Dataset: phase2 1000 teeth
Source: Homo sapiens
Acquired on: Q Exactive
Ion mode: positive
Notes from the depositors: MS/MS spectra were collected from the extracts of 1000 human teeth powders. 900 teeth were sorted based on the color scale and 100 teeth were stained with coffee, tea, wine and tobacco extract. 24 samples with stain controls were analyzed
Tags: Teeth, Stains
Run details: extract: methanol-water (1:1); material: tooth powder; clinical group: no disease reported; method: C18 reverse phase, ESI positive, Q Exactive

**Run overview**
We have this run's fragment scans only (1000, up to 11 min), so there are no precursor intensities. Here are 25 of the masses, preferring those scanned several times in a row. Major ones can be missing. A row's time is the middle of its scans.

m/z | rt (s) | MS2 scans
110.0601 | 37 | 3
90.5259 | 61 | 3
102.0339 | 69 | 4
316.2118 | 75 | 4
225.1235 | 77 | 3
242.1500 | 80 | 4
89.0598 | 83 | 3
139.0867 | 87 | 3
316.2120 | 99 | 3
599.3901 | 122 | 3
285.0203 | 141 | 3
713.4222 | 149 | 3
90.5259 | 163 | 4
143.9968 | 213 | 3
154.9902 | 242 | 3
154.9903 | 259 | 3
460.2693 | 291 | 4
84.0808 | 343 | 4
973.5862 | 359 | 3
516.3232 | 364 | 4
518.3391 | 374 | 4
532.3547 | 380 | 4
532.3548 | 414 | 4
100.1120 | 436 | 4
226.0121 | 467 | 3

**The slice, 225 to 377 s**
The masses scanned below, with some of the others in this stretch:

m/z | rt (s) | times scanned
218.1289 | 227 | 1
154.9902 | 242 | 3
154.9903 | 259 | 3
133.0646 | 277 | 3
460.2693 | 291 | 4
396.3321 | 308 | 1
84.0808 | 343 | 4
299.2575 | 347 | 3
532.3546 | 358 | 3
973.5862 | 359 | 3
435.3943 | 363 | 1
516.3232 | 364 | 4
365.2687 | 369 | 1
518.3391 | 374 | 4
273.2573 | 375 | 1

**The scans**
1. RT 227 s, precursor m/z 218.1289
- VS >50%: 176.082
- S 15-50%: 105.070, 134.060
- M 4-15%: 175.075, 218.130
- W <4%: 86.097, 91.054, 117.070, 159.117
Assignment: Ion C12H16N3O+, likely [M+H]+ of C12H15N3O; structure open. Estimated probability 0.96. Class: Azoles.
Fragment ions: 105.070 = C8H9+; 134.060 = C8H8NO+ (C4H8N2 lost); 176.082 = C9H10N3O+ (C3H6 lost); 218.130 = C12H16N3O+ (precursor)

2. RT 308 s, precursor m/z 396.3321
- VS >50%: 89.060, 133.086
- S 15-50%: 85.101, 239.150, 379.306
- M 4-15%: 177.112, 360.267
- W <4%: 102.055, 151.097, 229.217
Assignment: Ion C20H46NO6+, likely [M+NH4]+ of C20H42O6; structure open. Estimated probability 0.95. Class: Organooxygen compounds.
Ranked candidates for C20H42O6 [M+NH4]+: 2-[2-[2-[2-(2-decoxyethoxy)ethoxy]ethoxy]ethoxy]ethanol, CCCCCCCCCCOCCOCCOCCOCCOCCO (0.52); CCCCC(C)CCCCOCCOCCOCCOCCOCCO (0.06); CCCCCCC(C)CCOCCOCCOCCOCCOCCO (0.05); CC(C)CCCCCCCOCCOCCOCCOCCOCCO (0.04); CCCCCC(C)CCCOCCOCCOCCOCCOCCO (0.04); other (0.29)
Fragment ions: 85.101 = C6H13+; 89.060 = C4H9O2+; 133.086 = C6H13O3+; 177.112 = C8H17O4+; 239.150 = C10H23O6+; 379.306 = C20H43O6+ (NH3 lost)

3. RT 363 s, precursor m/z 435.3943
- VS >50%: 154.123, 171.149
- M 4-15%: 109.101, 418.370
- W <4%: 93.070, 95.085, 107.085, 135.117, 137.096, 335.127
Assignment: The ion is C27H51N2O2+. Estimated probability 1.00.
Fragment ions: 109.101 = C8H13+; 154.123 = C9H16NO+; 171.149 = C9H19N2O+; 418.370 = C27H48NO2+ (NH3 lost)

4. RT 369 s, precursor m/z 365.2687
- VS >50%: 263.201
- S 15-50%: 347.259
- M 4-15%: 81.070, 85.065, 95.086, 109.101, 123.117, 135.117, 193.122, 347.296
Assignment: The ion is C22H37O4+. Estimated probability 0.99.
Fragment ions: 81.070 = C6H9+; 85.065 = C5H9O+; 95.086 = C7H11+; 109.101 = C8H13+; 123.117 = C9H15+; 135.117 = C10H15+; 193.122 = C12H17O2+; 263.201 = C17H27O2+; 347.259 = C22H35O3+ (H2O lost)

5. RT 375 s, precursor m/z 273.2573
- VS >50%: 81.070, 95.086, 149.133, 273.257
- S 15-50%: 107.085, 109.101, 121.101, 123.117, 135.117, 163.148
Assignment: The ion is C20H33+. Estimated probability 1.00.
Fragment ions: 81.070 = C6H9+; 95.086 = C7H11+; 107.085 = C8H11+; 109.101 = C8H13+; 121.101 = C9H13+; 123.117 = C9H15+; 135.117 = C10H15+; 149.133 = C11H17+; 163.148 = C12H19+; 273.257 = C20H33+ (precursor)

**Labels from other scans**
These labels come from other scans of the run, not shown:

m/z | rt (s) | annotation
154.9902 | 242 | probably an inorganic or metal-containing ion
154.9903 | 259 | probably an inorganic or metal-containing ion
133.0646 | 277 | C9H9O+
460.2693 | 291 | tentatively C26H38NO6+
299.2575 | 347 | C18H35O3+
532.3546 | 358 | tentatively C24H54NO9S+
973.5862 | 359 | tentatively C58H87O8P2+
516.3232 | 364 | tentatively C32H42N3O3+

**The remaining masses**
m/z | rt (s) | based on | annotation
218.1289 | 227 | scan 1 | probably C12H15N3O [M+H]+
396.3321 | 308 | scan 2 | probably C20H42O6 [M+NH4]+
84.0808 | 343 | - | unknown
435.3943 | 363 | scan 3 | C27H51N2O2+
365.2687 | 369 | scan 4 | C22H37O4+
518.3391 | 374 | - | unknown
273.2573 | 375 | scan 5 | C20H33+